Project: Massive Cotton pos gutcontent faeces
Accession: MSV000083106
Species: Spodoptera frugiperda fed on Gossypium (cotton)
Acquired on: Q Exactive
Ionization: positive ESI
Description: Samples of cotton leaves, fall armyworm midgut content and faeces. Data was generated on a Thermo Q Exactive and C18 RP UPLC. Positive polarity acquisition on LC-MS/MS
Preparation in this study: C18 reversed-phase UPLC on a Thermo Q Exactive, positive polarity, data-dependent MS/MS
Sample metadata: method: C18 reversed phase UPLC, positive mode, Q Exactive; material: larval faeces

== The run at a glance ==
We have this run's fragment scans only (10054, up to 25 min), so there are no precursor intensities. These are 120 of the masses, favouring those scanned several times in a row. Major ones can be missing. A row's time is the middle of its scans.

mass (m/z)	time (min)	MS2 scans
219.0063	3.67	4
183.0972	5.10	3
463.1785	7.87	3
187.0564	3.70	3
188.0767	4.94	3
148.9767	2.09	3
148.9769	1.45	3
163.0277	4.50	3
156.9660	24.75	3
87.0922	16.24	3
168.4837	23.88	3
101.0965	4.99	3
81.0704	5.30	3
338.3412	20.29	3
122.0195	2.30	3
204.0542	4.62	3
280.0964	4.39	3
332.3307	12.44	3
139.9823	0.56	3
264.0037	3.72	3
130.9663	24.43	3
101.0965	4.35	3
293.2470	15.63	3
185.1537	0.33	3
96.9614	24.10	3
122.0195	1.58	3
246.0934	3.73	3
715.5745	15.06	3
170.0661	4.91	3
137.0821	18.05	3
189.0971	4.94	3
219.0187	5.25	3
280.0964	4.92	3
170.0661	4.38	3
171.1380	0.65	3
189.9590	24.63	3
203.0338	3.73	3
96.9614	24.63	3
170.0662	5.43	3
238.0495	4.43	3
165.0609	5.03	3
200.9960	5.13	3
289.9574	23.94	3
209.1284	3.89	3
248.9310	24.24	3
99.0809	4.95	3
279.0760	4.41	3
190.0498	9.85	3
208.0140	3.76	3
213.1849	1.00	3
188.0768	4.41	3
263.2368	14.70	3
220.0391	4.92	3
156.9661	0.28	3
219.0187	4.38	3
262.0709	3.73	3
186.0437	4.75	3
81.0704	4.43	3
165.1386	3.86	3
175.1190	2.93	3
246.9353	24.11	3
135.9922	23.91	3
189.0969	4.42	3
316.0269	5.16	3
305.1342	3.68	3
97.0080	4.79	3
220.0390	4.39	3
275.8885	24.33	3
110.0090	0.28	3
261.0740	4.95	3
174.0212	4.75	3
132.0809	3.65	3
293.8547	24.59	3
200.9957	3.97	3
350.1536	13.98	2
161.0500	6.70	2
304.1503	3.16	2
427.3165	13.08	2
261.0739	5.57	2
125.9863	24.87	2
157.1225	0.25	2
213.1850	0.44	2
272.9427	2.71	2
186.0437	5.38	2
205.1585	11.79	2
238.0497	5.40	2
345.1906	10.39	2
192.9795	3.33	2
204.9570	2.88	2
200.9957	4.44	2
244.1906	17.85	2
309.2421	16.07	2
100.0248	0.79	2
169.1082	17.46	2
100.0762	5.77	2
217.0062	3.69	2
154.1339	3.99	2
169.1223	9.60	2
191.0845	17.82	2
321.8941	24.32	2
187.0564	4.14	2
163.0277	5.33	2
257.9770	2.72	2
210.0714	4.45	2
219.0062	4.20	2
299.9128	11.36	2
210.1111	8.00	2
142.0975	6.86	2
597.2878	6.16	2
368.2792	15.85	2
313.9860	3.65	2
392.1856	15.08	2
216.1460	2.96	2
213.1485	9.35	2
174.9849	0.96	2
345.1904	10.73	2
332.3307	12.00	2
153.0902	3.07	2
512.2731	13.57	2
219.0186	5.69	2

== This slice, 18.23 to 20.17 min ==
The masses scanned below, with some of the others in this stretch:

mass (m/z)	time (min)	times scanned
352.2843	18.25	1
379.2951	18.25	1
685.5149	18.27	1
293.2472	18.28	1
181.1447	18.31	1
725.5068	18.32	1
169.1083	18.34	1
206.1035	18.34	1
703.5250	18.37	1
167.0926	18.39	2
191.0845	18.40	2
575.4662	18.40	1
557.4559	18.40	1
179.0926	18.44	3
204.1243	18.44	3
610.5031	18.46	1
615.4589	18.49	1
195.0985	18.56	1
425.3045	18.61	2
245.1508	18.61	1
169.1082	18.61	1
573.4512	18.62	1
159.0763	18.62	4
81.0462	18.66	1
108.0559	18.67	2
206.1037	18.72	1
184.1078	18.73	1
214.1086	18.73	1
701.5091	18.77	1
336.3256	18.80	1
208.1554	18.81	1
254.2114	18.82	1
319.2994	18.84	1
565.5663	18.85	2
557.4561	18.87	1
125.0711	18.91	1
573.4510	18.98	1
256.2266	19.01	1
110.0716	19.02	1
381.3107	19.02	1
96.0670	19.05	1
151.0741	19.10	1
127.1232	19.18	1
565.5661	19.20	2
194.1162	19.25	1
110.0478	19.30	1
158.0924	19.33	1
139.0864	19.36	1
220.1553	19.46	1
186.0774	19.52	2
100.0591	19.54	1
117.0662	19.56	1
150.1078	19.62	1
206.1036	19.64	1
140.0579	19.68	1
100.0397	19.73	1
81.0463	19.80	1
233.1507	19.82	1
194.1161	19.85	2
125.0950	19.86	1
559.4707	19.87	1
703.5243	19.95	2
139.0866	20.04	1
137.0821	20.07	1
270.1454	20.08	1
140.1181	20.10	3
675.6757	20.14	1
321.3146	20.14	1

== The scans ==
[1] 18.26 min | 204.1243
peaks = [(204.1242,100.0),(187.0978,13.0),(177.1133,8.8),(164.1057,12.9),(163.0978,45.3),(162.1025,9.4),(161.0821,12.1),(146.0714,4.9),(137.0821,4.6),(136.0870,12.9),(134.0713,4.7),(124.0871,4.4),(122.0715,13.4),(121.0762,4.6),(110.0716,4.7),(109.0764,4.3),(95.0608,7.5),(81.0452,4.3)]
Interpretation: Composition C10H14N5+; not identified further.
Peaks:
- m/z 204.1242 C10H14N5+ precursor
- m/z 187.0978 C10H11N4+ loss of NH3
- m/z 164.1057 C8H12N4+•
- m/z 163.0978 C8H11N4+ loss of C2H3N
- m/z 162.1025 C9H12N3+ loss of CH2N2
- m/z 161.0821 C8H9N4+ loss of C2H5N
- m/z 146.0714 C8H8N3+ loss of C2H6N2
- m/z 137.0821 C6H9N4+ loss of C4H5N
- m/z 136.0870 C7H10N3+ loss of C3H4N2
- m/z 134.0713 C7H8N3+ loss of C3H6N2
- m/z 124.0871 C6H10N3+ loss of C4H4N2
- m/z 122.0715 C6H8N3+ loss of C4H6N2
- m/z 121.0762 C7H9N2+ loss of C3H5N3
- m/z 110.0716 C5H8N3+ loss of C5H6N2
- m/z 109.0764 C6H9N2+ loss of C4H5N3
- m/z 95.0608 C5H7N2+ loss of C5H7N3
- m/z 81.0452 C4H5N2+ loss of C6H9N3

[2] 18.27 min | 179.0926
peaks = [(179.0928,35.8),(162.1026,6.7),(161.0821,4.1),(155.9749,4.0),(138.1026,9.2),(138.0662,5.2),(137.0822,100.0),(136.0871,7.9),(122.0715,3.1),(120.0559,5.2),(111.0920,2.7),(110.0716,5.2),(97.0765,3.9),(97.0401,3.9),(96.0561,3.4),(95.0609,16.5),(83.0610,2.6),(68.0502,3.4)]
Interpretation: Composition C8H11N4O+; not identified further.
Peaks:
- m/z 179.0928 C8H11N4O+ precursor
- m/z 161.0821 C8H9N4+ loss of H2O
- m/z 138.0662 C6H8N3O+ loss of C2H3N
- m/z 137.0822 C6H9N4+ loss of C2H2O
- m/z 136.0871 C7H10N3+ loss of HNCO
- m/z 120.0559 C6H6N3+ loss of C2H5NO
- m/z 110.0716 C5H8N3+ loss of C3H3NO
- m/z 95.0609 C5H7N2+ loss of C3H4N2O

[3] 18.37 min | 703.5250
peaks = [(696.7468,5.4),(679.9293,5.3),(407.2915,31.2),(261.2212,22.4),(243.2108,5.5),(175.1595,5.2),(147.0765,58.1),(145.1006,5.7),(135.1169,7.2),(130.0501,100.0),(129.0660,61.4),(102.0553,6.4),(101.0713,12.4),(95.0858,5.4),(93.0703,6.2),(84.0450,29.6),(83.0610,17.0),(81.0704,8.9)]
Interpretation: Fragments with one fitting formula: 147.0765 C5H11N2O3+, 135.1169 C10H15+, 130.0501 C5H8NO3+, 129.0660 C5H9N2O2+, 102.0553 C4H8NO2+, 101.0713 C4H9N2O+, 95.0858 C7H11+, 93.0703 C7H9+, 84.0450 C4H6NO+, 83.0610 C4H7N2+, 81.0704 C6H9+. Often a marker: 84.0450 (glutamate or glutamine fragment); isomers are possible.

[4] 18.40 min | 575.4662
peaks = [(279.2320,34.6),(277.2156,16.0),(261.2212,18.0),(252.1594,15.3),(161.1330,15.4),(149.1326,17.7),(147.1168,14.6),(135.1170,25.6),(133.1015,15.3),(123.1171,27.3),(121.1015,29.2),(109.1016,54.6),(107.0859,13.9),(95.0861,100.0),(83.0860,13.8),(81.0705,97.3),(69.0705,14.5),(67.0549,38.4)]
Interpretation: Tentative composition C36H63O5+.
Peaks:
- m/z 279.2320 C18H31O2+
- m/z 261.2212 C18H29O+
- m/z 161.1330 C12H17+
- m/z 149.1326 C11H17+
- m/z 147.1168 C11H15+
- m/z 135.1170 C10H15+
- m/z 133.1015 C10H13+
- m/z 123.1171 C9H15+
- m/z 121.1015 C9H13+
- m/z 109.1016 C8H13+
- m/z 107.0859 C8H11+
- m/z 95.0861 C7H11+
- m/z 83.0860 C6H11+
- m/z 81.0705 C6H9+
- m/z 69.0705 C5H9+
- m/z 67.0549 C5H7+

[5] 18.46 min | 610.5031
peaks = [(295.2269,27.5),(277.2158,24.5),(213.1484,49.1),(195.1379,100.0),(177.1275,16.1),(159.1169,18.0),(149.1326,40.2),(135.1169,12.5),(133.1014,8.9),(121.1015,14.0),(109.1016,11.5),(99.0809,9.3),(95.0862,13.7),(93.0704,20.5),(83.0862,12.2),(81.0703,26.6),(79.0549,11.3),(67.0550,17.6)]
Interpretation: Ion C36H68NO6+, likely [M+NH4]+ of C36H64O6; structure open.
Peaks:
- m/z 295.2269 C18H31O3+
- m/z 213.1484 C12H21O3+
- m/z 195.1379 C12H19O2+
- m/z 177.1275 C12H17O+
- m/z 159.1169 C12H15+
- m/z 149.1326 C11H17+
- m/z 135.1169 C10H15+
- m/z 133.1014 C10H13+
- m/z 121.1015 C9H13+
- m/z 109.1016 C8H13+
- m/z 99.0809 C6H11O+
- m/z 95.0862 C7H11+
- m/z 93.0704 C7H9+
- m/z 83.0862 C6H11+
- m/z 81.0703 C6H9+
- m/z 79.0549 C6H7+
- m/z 67.0550 C5H7+

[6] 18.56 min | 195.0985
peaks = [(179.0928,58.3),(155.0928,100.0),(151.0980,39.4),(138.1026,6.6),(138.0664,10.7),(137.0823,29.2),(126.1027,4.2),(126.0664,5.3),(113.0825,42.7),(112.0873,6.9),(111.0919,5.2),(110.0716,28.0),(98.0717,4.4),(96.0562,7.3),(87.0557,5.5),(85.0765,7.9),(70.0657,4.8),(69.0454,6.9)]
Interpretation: Fragments with one fitting formula: 151.0980 C7H11N4+, 138.1026 C7H12N3+, 138.0664 C6H8N3O+, 137.0823 C6H9N4+, 126.0664 C5H8N3O+, 113.0825 C4H9N4+, 112.0873 C5H10N3+, 110.0716 C5H8N3+, 96.0562 C4H6N3+, 87.0557 C3H7N2O+, 85.0765 C4H9N2+. Often a marker: 110.0716 (histidine immonium); isomers are possible.

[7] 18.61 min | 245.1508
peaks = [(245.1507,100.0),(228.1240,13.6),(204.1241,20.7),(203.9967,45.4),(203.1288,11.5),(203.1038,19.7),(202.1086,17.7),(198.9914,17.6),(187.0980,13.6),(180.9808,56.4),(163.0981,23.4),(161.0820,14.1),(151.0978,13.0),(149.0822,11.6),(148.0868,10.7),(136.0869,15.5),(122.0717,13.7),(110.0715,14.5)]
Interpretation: Composition C12H17N6+; not identified further. Another ion of the same compound would help confirm this.
Peaks:
- m/z 245.1507 C12H17N6+ precursor
- m/z 204.1241 C10H14N5+ loss of C2H3N
- m/z 203.1288 C11H15N4+ loss of CH2N2
- m/z 203.1038 C9H11N6+ loss of C3H6
- m/z 202.1086 C10H12N5+ loss of C2H5N
- m/z 187.0980 C10H11N4+ loss of C2H6N2
- m/z 163.0981 C8H11N4+ loss of C4H6N2
- m/z 161.0820 C8H9N4+ loss of C4H8N2
- m/z 151.0978 C7H11N4+ loss of C5H6N2
- m/z 149.0822 C7H9N4+ loss of C5H8N2
- m/z 148.0868 C8H10N3+ loss of C4H7N3
- m/z 136.0869 C7H10N3+ loss of C5H7N3
- m/z 122.0717 C6H8N3+ loss of C6H9N3
- m/z 110.0715 C5H8N3+ loss of C7H9N3

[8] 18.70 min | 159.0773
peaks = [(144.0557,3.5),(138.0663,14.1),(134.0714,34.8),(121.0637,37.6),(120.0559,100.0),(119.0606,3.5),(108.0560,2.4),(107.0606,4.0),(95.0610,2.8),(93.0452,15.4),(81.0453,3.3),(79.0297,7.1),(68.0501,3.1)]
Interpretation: Fragments with one fitting formula: 93.0452 C5H5N2+.

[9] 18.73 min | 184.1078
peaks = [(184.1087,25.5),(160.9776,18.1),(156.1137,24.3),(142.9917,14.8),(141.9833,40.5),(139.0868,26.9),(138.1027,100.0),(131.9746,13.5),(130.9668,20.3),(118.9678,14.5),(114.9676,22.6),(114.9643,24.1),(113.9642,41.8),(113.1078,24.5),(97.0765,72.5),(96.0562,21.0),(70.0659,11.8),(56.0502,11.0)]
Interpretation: Ion C8H14N3O2+, likely [M+H]+ of C8H13N3O2; structure open.
Peaks:
- m/z 184.1087 C8H14N3O2+ precursor
- m/z 156.1137 C7H14N3O+ loss of CO
- m/z 139.0868 C7H11N2O+ loss of CH3NO
- m/z 138.1027 C7H12N3+ loss of CH2O2
- m/z 113.1078 C6H13N2+ loss of C2HNO2
- m/z 97.0765 C5H9N2+ loss of C3H5NO2
- m/z 96.0562 C4H6N3+ loss of C4H8O2
- m/z 70.0659 C4H8N+ loss of C4H6N2O2
- m/z 56.0502 C3H6N+ loss of C5H8N2O2

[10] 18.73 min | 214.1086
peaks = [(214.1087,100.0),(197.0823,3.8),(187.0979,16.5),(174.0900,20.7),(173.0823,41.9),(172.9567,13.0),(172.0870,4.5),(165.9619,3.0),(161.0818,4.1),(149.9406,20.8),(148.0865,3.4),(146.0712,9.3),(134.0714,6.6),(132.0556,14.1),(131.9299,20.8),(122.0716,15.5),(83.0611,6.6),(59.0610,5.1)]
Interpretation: Composition C11H12N5+; not identified further. This scan alone may not settle the call.
Peaks:
- m/z 214.1087 C11H12N5+ precursor
- m/z 197.0823 C11H9N4+ loss of NH3
- m/z 187.0979 C10H11N4+ loss of HCN
- m/z 174.0900 C9H10N4+•
- m/z 173.0823 C9H9N4+ loss of C2H3N
- m/z 172.0870 C10H10N3+ loss of CH2N2
- m/z 161.0818 C8H9N4+ loss of C3H3N
- m/z 148.0865 C8H10N3+ loss of C3H2N2
- m/z 146.0712 C8H8N3+ loss of C3H4N2
- m/z 134.0714 C7H8N3+ loss of C4H4N2
- m/z 132.0556 C7H6N3+ loss of C4H6N2
- m/z 122.0716 C6H8N3+ loss of C5H4N2
- m/z 83.0611 C4H7N2+ loss of C7H5N3
- m/z 59.0610 C2H7N2+ loss of C9H5N3

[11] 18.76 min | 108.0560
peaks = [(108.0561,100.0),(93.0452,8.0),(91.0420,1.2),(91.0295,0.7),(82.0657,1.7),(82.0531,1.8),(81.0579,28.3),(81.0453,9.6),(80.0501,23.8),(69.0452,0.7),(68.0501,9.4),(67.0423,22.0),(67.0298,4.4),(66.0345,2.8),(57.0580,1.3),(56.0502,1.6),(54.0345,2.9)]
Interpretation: Ion C5H6N3+, likely [M+H]+ of C5H5N3; structure open.

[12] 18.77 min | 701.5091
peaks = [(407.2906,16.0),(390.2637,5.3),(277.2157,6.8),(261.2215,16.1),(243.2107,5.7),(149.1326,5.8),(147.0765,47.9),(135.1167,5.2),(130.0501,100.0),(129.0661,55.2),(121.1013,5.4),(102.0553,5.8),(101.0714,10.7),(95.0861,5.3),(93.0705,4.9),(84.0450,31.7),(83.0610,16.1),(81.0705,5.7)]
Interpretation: Tentative composition C41H69N2O7+.
Peaks:
- m/z 407.2906 C23H39N2O4+
- m/z 390.2637 C23H36NO4+
- m/z 261.2215 C18H29O+
- m/z 243.2107 C18H27+
- m/z 149.1326 C11H17+
- m/z 147.0765 C5H11N2O3+
- m/z 135.1167 C10H15+
- m/z 130.0501 C5H8NO3+
- m/z 129.0661 C5H9N2O2+
- m/z 121.1013 C9H13+
- m/z 102.0553 C4H8NO2+
- m/z 101.0714 C4H9N2O+
- m/z 95.0861 C7H11+
- m/z 93.0705 C7H9+
- m/z 84.0450 C4H6NO+
- m/z 83.0610 C4H7N2+
- m/z 81.0705 C6H9+

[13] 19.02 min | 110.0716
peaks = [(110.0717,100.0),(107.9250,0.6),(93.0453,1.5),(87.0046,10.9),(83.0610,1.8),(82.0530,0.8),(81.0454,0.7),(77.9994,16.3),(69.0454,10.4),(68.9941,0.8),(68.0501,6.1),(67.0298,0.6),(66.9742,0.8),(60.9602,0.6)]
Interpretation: Tentative composition C5H8N3+.

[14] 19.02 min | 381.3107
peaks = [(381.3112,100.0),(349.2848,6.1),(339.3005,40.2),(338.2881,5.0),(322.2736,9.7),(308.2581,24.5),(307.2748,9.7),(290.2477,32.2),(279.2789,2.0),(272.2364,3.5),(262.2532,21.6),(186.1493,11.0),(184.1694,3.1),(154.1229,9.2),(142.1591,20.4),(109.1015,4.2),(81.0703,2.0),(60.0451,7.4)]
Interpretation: Tentative composition C22H41N2O3+.
Peaks:
- m/z 381.3112 C22H41N2O3+ precursor
- m/z 349.2848 C21H37N2O2+ loss of CH4O
- m/z 339.3005 C20H39N2O2+ loss of C2H2O
- m/z 307.2748 C19H35N2O+ loss of C3H6O2
- m/z 290.2477 C19H32NO+ loss of C3H9NO2
- m/z 262.2532 C18H32N+ loss of C4H9NO3
- m/z 186.1493 C10H20NO2+ loss of C12H21NO
- m/z 184.1694 C11H22NO+ loss of C11H19NO2
- m/z 154.1229 C9H16NO+
- m/z 142.1591 C9H20N+
- m/z 109.1015 C8H13+
- m/z 81.0703 C6H9+
- m/z 60.0451 C2H6NO+

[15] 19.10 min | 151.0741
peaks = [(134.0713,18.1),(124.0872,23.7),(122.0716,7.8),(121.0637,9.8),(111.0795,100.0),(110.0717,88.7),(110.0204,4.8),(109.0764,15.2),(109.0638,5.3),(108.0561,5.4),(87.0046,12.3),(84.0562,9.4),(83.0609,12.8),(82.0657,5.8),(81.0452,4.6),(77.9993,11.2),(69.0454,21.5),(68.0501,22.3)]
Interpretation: Fragments with one fitting formula: 134.0713 C7H8N3+, 122.0716 C6H8N3+, 110.0717 C5H8N3+, 109.0764 C6H9N2+, 108.0561 C5H6N3+, 84.0562 C3H6N3+, 83.0609 C4H7N2+, 82.0657 C5H8N+. Often a marker: 110.0717 (histidine immonium); isomers are possible.

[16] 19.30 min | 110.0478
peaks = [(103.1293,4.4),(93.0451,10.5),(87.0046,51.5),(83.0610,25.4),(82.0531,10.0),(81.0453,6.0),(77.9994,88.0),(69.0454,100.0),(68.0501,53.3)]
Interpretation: Neutral losses: CO to 82.0531. Fragments with one fitting formula: 93.0451 C5H5N2+, 81.0453 C4H5N2+, 69.0454 C3H5N2+, 68.0501 C4H6N+.

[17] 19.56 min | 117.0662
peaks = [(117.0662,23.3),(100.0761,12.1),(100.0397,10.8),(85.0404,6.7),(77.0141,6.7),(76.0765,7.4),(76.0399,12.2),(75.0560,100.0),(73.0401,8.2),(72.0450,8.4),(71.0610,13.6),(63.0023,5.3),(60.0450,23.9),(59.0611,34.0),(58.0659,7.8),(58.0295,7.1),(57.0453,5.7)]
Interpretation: Ion C4H9N2O2+, likely [M+H]+ of C4H8N2O2; structure open. Class: Carboxylic acids and derivatives.
Peaks:
- m/z 117.0662 C4H9N2O2+ precursor
- m/z 100.0397 C4H6NO2+ loss of NH3
- m/z 85.0404 C3H5N2O+ loss of CH4O
- m/z 76.0399 C2H6NO2+ loss of C2H3N
- m/z 75.0560 C2H7N2O+ loss of C2H2O
- m/z 73.0401 C2H5N2O+ loss of C2H4O
- m/z 72.0450 C3H6NO+ loss of CH3NO
- m/z 71.0610 C3H7N2+ loss of CH2O2
- m/z 60.0450 C2H6NO+ loss of C2H3NO
- m/z 59.0611 C2H7N2+ loss of C2H2O2
- m/z 58.0659 C3H8N+ loss of CHNO2
- m/z 58.0295 C2H4NO+ loss of C2H5NO
- m/z 57.0453 C2H5N2+ loss of C2H4O2
Candidates for C4H8N2O2 [M+H]+, with the chance of each:
- 0.11 N-acetyl-2-aminoacetamide, CC(=O)NC(=O)CN
- 0.09 N-Acetylglycinamide, CC(=O)NCC(N)=O
- 0.80 not listed

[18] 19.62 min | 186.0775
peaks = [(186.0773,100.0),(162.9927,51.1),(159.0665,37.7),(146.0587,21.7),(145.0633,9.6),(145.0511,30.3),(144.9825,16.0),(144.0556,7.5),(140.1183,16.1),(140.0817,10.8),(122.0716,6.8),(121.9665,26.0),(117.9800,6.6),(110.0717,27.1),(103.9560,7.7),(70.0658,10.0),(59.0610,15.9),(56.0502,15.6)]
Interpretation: Tentative composition C9H8N5+. This spectrum alone may not be enough to confirm it.

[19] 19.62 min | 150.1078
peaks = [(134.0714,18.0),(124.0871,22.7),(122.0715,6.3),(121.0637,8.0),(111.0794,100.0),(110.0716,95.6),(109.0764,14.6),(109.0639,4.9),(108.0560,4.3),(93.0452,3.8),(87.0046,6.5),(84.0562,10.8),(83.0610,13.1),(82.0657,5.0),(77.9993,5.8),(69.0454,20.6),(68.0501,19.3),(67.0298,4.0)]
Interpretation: No confident match or formula.

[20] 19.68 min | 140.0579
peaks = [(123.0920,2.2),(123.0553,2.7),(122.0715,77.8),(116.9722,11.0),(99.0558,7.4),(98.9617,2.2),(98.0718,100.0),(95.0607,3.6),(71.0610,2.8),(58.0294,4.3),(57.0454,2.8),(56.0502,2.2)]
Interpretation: Fragments with one fitting formula: 99.0558 C4H7N2O+.

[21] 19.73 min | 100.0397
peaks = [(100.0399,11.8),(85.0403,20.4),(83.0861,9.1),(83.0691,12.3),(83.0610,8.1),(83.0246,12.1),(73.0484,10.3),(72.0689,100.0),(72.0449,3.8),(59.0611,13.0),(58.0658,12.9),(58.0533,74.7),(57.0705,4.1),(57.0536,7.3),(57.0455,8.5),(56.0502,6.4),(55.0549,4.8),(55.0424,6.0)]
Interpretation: No annotation.

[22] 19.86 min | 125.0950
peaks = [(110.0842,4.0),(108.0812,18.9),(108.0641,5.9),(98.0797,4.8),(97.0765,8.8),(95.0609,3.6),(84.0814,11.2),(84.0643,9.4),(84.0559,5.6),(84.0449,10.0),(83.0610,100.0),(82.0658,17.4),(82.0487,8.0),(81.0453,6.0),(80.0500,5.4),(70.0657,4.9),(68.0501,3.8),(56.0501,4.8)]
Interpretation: Fragments with one fitting formula: 97.0765 C5H9N2+, 84.0814 C5H10N+, 84.0559 C3H6N3+, 83.0610 C4H7N2+, 82.0658 C5H8N+, 81.0453 C4H5N2+, 80.0500 C5H6N+.

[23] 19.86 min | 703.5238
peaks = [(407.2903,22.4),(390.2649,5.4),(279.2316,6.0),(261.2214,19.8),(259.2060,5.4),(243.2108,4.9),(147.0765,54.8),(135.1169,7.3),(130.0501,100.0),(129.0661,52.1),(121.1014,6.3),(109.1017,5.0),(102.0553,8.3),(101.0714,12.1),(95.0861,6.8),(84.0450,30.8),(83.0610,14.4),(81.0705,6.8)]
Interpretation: Fragments with one fitting formula: 147.0765 C5H11N2O3+, 135.1169 C10H15+, 130.0501 C5H8NO3+, 129.0661 C5H9N2O2+, 121.1014 C9H13+, 102.0553 C4H8NO2+, 101.0714 C4H9N2O+, 95.0861 C7H11+, 84.0450 C4H6NO+, 83.0610 C4H7N2+, 81.0705 C6H9+. Often a marker: 84.0450 (glutamate or glutamine fragment); isomers are possible.

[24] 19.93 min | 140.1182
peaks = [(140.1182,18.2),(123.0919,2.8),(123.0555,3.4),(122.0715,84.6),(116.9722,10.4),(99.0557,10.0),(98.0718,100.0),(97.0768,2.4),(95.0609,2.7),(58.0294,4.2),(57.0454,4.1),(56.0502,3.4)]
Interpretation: Composition C7H14N3+; not identified further.

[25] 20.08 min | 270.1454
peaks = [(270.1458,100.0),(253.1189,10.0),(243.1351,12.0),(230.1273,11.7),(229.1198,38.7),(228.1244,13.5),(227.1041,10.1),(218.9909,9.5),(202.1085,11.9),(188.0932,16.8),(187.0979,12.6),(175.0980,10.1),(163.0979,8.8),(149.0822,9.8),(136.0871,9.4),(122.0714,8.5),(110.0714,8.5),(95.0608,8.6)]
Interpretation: Neutral losses: NH3 to 253.1189, HCN to 243.1351. Fragments with one fitting formula: 163.0979 C8H11N4+, 149.0822 C7H9N4+, 136.0871 C7H10N3+, 122.0714 C6H8N3+, 110.0714 C5H8N3+, 95.0608 C5H7N2+. Often a marker: 110.0714 (histidine immonium); isomers are possible.

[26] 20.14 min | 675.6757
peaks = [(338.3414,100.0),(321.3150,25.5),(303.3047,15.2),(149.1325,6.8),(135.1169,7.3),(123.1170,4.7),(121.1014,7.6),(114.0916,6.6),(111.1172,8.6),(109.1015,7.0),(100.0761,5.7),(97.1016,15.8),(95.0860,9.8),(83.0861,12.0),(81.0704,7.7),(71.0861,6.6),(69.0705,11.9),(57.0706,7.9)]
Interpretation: Tentative composition C44H87N2O2+.

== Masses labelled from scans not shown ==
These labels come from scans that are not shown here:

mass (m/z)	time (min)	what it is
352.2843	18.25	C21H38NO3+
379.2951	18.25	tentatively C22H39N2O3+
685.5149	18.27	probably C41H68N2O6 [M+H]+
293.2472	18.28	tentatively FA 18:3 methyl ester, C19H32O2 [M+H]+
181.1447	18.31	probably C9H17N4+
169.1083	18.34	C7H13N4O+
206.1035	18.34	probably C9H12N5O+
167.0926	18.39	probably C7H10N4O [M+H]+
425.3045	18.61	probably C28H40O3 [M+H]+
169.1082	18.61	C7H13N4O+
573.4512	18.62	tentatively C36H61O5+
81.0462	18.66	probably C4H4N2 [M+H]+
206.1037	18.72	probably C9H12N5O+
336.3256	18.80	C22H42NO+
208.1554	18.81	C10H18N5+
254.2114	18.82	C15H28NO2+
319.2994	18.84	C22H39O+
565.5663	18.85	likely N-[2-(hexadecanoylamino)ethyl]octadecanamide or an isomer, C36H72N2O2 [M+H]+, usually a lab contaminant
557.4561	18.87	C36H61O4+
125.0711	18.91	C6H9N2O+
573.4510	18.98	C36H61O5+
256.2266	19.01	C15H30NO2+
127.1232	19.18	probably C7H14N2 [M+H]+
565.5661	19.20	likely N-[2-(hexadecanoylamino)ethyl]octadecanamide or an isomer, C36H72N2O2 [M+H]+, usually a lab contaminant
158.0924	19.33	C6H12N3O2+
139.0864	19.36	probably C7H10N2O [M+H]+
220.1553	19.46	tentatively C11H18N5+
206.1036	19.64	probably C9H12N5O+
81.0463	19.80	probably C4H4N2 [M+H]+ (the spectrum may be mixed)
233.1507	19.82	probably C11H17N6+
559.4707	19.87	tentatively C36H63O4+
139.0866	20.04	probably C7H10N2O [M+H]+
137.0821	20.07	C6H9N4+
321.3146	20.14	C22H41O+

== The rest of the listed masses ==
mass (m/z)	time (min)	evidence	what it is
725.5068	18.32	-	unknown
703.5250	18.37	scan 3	unknown
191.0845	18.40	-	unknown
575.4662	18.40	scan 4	tentatively C36H63O5+
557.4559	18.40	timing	probably [M+H-2H2O]+ of the molecule that gives 610.5031 (C36H64O6)
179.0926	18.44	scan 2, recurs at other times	C8H11N4O+ (perhaps background, or a peak's tail)
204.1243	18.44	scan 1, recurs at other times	C10H14N5+ (perhaps background, or a peak's tail)
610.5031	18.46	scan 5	probably C36H64O6 [M+NH4]+
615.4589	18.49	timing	probably [M+Na]+ of the molecule that gives 610.5031 (C36H64O6)
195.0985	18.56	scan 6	unknown
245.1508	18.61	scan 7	probably C12H17N6+
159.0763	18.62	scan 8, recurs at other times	unknown (perhaps background, or a peak's tail)
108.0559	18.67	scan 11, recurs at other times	probably C5H5N3 [M+H]+ (perhaps background, or a peak's tail)
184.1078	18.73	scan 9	probably C8H13N3O2 [M+H]+
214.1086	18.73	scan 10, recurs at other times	probably C11H12N5+ (perhaps background, or a peak's tail)
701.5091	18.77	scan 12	tentatively C41H69N2O7+
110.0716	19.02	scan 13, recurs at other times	tentatively C5H8N3+ (perhaps background, or a peak's tail)
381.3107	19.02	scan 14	tentatively C22H41N2O3+
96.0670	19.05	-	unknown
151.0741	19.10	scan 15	unknown
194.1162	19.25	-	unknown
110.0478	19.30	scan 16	unknown
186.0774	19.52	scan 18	tentatively C9H8N5+
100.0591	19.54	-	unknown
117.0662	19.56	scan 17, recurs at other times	probably C4H8N2O2 [M+H]+ (perhaps background, or a peak's tail)
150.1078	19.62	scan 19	unknown
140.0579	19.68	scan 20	unknown
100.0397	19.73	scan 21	unknown
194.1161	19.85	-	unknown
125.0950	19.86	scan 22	unknown
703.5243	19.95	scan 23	unknown
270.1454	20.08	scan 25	unknown
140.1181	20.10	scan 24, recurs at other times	probably C7H14N3+ (perhaps background, or a peak's tail)
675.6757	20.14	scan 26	tentatively C44H87N2O2+

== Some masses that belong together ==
- At 18.46 min, 3 masses probably come from one molecule, C36H64O6: 610.5031 [M+NH4]+, 615.4589 [M+Na]+ and 557.4559 [M+H-2H2O]+.